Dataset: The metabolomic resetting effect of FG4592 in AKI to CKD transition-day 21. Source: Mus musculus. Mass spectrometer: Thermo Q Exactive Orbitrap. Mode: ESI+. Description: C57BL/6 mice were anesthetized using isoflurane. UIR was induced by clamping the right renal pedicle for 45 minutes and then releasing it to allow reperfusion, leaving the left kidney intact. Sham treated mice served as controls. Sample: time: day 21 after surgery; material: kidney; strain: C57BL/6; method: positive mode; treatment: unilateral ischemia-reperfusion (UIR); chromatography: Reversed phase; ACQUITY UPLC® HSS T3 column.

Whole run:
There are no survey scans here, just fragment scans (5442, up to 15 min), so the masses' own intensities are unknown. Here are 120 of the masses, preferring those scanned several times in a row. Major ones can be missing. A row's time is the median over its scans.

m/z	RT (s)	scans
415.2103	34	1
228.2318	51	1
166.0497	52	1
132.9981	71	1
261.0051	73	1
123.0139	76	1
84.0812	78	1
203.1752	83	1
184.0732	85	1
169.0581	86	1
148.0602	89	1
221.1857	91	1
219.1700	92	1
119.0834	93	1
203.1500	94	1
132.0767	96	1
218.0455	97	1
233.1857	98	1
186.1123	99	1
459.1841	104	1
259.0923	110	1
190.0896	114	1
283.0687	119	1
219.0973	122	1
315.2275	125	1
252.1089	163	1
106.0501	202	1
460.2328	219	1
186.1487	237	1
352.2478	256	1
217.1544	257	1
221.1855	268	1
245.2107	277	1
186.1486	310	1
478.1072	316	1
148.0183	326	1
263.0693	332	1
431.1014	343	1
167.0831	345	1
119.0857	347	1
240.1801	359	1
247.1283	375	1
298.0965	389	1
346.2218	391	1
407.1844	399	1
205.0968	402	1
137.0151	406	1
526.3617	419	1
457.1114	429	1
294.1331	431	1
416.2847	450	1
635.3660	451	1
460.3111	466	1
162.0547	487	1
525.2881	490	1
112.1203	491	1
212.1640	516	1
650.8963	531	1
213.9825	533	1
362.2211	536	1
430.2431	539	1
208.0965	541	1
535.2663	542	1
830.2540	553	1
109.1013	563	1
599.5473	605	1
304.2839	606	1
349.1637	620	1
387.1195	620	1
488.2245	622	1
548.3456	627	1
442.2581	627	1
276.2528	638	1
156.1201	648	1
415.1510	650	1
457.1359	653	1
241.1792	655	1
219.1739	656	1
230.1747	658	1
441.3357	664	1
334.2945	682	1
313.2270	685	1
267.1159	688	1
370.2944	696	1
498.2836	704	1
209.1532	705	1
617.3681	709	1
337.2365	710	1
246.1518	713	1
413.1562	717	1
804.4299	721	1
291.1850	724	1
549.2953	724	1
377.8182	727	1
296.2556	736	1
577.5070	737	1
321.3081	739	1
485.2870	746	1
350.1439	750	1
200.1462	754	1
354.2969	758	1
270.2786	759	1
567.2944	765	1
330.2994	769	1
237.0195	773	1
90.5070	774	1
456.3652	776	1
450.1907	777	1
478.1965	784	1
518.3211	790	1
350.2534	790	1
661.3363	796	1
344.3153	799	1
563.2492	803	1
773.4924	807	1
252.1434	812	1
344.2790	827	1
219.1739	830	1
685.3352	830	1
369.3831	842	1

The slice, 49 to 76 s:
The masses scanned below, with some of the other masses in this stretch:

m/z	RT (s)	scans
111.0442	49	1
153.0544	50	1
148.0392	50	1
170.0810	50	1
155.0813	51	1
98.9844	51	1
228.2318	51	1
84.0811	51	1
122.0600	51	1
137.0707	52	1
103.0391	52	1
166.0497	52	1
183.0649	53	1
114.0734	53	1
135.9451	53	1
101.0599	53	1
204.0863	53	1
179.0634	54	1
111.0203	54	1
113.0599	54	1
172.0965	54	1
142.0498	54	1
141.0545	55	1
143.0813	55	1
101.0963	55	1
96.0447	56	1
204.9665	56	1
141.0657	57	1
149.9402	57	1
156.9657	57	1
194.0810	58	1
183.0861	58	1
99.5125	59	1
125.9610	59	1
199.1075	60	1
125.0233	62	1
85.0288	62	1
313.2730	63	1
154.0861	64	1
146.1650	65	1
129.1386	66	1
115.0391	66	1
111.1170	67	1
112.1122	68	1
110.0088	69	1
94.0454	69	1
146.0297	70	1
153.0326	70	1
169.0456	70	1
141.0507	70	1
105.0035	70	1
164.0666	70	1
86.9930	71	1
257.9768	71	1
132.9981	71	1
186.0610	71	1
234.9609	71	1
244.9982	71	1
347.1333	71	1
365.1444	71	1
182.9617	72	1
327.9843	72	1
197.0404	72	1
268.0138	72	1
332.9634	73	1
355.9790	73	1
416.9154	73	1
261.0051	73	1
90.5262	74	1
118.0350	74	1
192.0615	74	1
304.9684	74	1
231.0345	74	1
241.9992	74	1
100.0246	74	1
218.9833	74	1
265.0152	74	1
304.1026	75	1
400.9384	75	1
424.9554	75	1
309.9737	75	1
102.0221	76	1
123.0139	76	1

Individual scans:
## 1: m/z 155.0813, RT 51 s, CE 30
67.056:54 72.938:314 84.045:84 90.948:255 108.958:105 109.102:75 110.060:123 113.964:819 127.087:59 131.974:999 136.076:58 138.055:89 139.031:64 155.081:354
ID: The ion is C7H11N2O2+. Another ion of the same compound would help confirm this. Much of the strong signal is not assigned to this ion. The spectrum may be mixed.

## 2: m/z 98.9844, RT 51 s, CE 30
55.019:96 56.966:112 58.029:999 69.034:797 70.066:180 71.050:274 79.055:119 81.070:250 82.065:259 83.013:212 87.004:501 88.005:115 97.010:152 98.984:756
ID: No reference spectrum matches. No formula scored well. The spectrum may be mixed.

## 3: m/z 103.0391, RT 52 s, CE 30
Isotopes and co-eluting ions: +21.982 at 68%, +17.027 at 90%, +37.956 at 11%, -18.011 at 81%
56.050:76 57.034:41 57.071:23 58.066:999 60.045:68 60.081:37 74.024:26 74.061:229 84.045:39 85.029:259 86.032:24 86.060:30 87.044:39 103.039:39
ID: The ion is C4H7O3+. Much of the strong signal is not assigned to this ion.

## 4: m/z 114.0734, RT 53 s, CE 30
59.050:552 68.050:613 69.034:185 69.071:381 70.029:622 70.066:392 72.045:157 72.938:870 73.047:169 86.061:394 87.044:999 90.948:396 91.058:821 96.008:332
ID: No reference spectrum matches. No formula scored well. The spectrum may be mixed.

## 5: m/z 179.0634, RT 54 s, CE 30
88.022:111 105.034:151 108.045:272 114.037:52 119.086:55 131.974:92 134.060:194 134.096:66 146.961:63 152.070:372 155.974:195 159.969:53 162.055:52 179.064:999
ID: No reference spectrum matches. No formula scored well. Low-mass fragments fit 119.086 C9H11+. The spectrum may be mixed.

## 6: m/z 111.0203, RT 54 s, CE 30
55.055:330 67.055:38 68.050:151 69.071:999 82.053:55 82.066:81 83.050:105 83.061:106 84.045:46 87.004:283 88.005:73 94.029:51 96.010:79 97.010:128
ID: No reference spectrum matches. No formula scored well. The spectrum may be mixed.

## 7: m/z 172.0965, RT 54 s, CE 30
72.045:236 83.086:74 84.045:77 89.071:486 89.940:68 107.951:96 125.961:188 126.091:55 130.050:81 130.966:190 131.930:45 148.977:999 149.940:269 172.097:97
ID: Tentative composition C8H14NO3+. Another ion of the same compound would help confirm this. Much of the strong signal is not assigned to this ion. The spectrum may be mixed.

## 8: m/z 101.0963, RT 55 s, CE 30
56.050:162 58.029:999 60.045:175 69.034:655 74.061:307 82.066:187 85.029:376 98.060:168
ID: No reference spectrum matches. No formula scored well. The spectrum may be mixed.

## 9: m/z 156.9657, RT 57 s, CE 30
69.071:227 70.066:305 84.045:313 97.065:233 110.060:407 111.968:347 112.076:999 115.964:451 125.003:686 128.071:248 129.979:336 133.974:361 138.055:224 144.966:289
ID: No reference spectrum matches. No formula scored well. The spectrum may be mixed.

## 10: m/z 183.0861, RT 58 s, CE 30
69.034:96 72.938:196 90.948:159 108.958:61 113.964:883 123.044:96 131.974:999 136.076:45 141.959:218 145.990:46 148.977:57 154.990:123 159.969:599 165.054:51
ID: The ion is C6H15O6+. Much of the strong signal is not assigned to this ion. The spectrum may be mixed.

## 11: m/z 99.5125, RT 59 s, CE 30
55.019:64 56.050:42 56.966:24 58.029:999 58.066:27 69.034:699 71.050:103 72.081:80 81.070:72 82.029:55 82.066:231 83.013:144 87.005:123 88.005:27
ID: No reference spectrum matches. No formula scored well. The spectrum may be mixed.

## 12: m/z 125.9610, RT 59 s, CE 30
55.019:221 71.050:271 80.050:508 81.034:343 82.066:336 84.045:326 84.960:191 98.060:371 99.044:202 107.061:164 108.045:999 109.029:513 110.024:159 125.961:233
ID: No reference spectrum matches. No formula scored well. The spectrum may be mixed.

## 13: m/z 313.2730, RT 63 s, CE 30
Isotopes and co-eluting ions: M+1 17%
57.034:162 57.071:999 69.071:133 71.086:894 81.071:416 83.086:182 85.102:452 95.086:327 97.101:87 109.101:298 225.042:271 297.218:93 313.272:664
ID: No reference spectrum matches. No formula scored well. Low-mass fragments fit 109.101 C8H13+, 97.101 C7H13+, 95.086 C7H11+, 85.102 C6H13+, 81.071 C6H9+, 71.086 C5H11+, 57.034 C3H5O+.

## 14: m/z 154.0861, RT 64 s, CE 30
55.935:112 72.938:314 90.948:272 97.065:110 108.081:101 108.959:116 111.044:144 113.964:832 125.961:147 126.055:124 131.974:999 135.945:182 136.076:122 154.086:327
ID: Tentative composition C8H12NO2+. Much of the strong signal is not assigned to this ion. The spectrum may be mixed.

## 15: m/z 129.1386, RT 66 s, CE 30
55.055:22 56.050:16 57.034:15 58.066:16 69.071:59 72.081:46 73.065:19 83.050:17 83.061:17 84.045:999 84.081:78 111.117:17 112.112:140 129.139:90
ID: Likely formula C7H16N2 ([M+H]+, ion C7H17N2+). Much of the strong signal is not assigned to this ion. The spectrum may be mixed.

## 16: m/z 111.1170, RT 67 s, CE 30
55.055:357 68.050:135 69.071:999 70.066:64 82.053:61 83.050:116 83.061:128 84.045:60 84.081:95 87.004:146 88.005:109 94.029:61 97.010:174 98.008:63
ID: Tentative composition C8H15+. The spectrum may be mixed.
Peak formulas, by exact mass:
- 55.055 C4H7+
- 69.071 C5H9+

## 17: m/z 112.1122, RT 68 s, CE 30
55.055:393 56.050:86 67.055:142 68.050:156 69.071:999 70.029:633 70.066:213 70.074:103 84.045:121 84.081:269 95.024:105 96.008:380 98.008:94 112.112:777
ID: Elutes with scan 15, and the two masses fit one molecule, C7H16N2, as [M+H]+ there and [M+H-NH3]+ here. The ion is then C7H14N+.
Peak formulas, by exact mass:
- 55.055 C4H7+
- 56.050 C3H6N+
- 67.055 C5H7+
- 68.050 C4H6N+
- 69.071 C5H9+
- 70.066 C4H8N+
- 84.081 C5H10N+
- 112.112 precursor

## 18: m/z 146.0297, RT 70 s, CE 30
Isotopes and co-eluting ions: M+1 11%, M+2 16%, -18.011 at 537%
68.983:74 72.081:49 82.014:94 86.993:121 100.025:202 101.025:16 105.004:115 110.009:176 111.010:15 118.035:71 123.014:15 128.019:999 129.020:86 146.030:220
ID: Likely magnesium adduct ion: MgC3H8NO4+.

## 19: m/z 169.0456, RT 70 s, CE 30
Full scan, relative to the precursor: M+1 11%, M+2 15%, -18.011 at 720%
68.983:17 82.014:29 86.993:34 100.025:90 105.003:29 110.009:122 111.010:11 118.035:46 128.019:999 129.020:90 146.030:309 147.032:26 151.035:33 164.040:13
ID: Likely magnesium adduct ion: MgC5H9N2O3+.

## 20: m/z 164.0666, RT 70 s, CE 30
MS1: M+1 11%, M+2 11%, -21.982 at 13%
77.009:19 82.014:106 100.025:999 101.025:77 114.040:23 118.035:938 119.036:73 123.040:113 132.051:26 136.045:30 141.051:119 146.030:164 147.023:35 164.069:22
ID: Likely magnesium adduct ion: MgC6H10N3O+.

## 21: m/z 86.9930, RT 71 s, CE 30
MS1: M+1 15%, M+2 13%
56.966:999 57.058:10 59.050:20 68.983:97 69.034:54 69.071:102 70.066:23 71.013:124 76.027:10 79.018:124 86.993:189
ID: Likely inorganic or metal-containing ion.

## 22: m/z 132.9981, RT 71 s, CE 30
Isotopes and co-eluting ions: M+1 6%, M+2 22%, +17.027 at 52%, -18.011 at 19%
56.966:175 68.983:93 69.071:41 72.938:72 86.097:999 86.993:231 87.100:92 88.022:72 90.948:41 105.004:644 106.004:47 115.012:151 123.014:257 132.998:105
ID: Likely magnesium adduct ion: MgC2H5O5+.

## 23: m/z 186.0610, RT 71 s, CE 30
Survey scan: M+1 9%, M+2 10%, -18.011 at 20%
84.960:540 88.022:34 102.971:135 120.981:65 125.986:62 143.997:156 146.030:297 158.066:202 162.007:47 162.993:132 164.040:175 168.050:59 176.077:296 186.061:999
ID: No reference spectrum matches. No formula scored well. Neutral losses: H2O to 168.050, CO to 158.066.

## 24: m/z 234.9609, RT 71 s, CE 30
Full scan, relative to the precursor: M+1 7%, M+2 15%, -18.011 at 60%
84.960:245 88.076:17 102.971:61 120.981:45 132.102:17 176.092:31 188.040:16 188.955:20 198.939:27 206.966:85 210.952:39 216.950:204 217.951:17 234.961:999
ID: Likely inorganic or metal-containing ion.

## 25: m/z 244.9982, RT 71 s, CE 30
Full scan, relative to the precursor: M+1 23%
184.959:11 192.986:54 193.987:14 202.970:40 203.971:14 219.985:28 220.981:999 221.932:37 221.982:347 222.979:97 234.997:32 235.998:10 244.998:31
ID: Likely inorganic or metal-containing ion.

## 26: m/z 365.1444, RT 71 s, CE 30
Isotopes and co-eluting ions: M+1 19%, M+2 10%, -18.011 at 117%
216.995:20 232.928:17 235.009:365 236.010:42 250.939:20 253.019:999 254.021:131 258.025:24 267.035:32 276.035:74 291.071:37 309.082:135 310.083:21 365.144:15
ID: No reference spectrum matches. Candidate ion formulas, none certain: C15H25O10+ 0.60. If C15H25O10+: assigned ions: 309.082 C11H17O10+, 253.019 C7H9O10+, 235.009 C7H7O9+. Neutral losses: C4H8 to 309.082.

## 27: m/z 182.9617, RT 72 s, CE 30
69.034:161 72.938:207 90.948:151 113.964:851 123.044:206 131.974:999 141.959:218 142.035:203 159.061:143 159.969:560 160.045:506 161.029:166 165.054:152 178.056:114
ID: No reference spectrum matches. No formula scored well. The spectrum may be mixed.

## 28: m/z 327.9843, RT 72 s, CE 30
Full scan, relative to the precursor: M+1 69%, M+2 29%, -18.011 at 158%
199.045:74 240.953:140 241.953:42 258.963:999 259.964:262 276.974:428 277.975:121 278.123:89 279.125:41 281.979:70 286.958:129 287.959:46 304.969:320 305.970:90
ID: Likely inorganic or metal-containing ion.

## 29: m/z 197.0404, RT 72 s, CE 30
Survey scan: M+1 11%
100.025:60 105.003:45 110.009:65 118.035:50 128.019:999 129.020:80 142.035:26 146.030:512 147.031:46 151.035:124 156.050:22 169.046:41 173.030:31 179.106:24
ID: Likely magnesium adduct ion: MgC6H9N2O4+.

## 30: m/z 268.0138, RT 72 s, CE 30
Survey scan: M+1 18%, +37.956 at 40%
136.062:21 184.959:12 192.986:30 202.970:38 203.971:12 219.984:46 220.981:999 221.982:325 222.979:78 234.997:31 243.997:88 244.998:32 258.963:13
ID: Likely inorganic or metal-containing ion.

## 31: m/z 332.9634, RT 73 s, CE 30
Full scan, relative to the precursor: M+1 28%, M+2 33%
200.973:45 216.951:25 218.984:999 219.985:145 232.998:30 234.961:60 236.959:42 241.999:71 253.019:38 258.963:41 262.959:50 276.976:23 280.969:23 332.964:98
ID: Likely inorganic or metal-containing ion.

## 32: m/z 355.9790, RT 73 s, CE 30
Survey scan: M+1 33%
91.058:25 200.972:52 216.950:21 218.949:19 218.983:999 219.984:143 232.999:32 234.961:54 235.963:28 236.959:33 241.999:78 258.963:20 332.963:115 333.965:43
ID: Likely inorganic or metal-containing ion.

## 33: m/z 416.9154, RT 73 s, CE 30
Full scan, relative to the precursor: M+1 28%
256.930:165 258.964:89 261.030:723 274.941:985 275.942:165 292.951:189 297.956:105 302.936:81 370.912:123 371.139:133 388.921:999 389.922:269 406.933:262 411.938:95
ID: Likely inorganic or metal-containing ion.

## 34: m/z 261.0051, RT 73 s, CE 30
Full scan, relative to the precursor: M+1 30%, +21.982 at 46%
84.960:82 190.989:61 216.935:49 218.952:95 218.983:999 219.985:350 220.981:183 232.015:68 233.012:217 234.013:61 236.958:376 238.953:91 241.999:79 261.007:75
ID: Likely inorganic or metal-containing ion.

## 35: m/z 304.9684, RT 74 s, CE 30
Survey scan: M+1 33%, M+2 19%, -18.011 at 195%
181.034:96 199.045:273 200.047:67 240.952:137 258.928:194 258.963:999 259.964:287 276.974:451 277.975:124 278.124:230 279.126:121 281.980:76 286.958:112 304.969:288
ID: Likely inorganic or metal-containing ion.

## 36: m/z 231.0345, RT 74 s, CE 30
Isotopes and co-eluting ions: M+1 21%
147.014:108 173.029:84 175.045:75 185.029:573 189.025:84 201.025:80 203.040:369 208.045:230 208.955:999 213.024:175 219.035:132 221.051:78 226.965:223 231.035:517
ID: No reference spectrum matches. No formula scored well. Neutral losses: H2O to 213.024, CO to 203.040, CH2O2 to 185.029.

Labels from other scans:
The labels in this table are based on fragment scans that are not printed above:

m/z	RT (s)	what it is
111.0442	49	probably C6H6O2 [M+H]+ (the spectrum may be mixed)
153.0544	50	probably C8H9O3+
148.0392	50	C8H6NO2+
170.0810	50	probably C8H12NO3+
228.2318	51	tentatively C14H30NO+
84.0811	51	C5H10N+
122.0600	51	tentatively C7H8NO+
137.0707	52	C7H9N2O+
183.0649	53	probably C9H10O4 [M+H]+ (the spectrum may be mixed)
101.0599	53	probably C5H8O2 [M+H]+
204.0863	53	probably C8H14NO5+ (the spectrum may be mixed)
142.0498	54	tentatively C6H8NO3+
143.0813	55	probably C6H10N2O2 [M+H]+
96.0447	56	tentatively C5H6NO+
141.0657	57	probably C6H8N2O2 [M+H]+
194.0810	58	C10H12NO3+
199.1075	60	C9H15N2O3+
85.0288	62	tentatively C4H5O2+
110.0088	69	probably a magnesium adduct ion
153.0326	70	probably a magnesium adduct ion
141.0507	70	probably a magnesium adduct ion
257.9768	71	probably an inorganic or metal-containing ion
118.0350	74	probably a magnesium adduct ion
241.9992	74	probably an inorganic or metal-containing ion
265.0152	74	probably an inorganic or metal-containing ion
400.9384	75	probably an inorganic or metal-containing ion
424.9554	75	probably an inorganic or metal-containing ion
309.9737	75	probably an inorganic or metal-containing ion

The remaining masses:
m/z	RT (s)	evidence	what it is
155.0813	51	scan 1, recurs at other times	probably C7H11N2O2+ (the spectrum may be mixed) (perhaps background, or a peak's tail)
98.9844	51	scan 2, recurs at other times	unlabelled (perhaps background, or a peak's tail)
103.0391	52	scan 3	probably C4H7O3+ (the spectrum may be mixed)
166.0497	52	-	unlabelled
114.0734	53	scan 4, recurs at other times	unlabelled (perhaps background, or a peak's tail)
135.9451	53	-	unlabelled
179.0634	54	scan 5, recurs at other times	unlabelled (perhaps background, or a peak's tail)
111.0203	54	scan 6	unlabelled
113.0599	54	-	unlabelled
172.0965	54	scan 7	tentatively C8H14NO3+ (the spectrum may be mixed)
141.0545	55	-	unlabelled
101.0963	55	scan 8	unlabelled
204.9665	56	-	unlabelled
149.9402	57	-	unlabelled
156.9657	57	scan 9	unlabelled
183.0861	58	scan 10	probably C6H15O6+ (the spectrum may be mixed)
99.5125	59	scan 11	unlabelled
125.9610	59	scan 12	unlabelled
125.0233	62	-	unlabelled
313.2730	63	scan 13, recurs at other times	unlabelled (perhaps background, or a peak's tail)
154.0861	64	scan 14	tentatively C8H12NO2+ (the spectrum may be mixed)
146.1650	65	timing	probably [M+NH4]+ of the molecule that gives 129.1386 (C7H16N2)
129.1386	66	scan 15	probably C7H16N2 [M+H]+ (the spectrum may be mixed)
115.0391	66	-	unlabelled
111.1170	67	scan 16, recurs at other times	tentatively C8H15+ (the spectrum may be mixed) (perhaps background, or a peak's tail)
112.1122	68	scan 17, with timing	probably [M+H-NH3]+ of the molecule that gives 129.1386 (C7H16N2)
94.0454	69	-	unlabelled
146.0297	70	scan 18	probably a magnesium adduct ion
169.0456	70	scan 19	probably a magnesium adduct ion
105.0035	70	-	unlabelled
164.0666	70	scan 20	probably a magnesium adduct ion
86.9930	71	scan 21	probably an inorganic or metal-containing ion
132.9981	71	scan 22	probably a magnesium adduct ion
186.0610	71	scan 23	unlabelled
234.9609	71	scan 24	probably an inorganic or metal-containing ion
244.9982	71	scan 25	probably an inorganic or metal-containing ion
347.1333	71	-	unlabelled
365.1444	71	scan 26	unlabelled
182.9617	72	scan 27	unlabelled
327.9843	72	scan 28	probably an inorganic or metal-containing ion
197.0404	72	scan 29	probably a magnesium adduct ion
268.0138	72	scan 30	probably an inorganic or metal-containing ion
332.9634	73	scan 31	probably an inorganic or metal-containing ion
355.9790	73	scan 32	probably an inorganic or metal-containing ion
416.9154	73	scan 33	probably an inorganic or metal-containing ion
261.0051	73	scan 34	probably an inorganic or metal-containing ion
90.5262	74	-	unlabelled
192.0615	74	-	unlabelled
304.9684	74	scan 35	probably an inorganic or metal-containing ion
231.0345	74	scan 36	unlabelled
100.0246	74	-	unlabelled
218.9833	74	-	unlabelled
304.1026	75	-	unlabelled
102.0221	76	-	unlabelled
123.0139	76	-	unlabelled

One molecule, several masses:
- At 66 s, 3 masses probably come from one molecule, C7H16N2: 129.1386 [M+H]+, 146.1650 [M+NH4]+ and 112.1122 [M+H-NH3]+.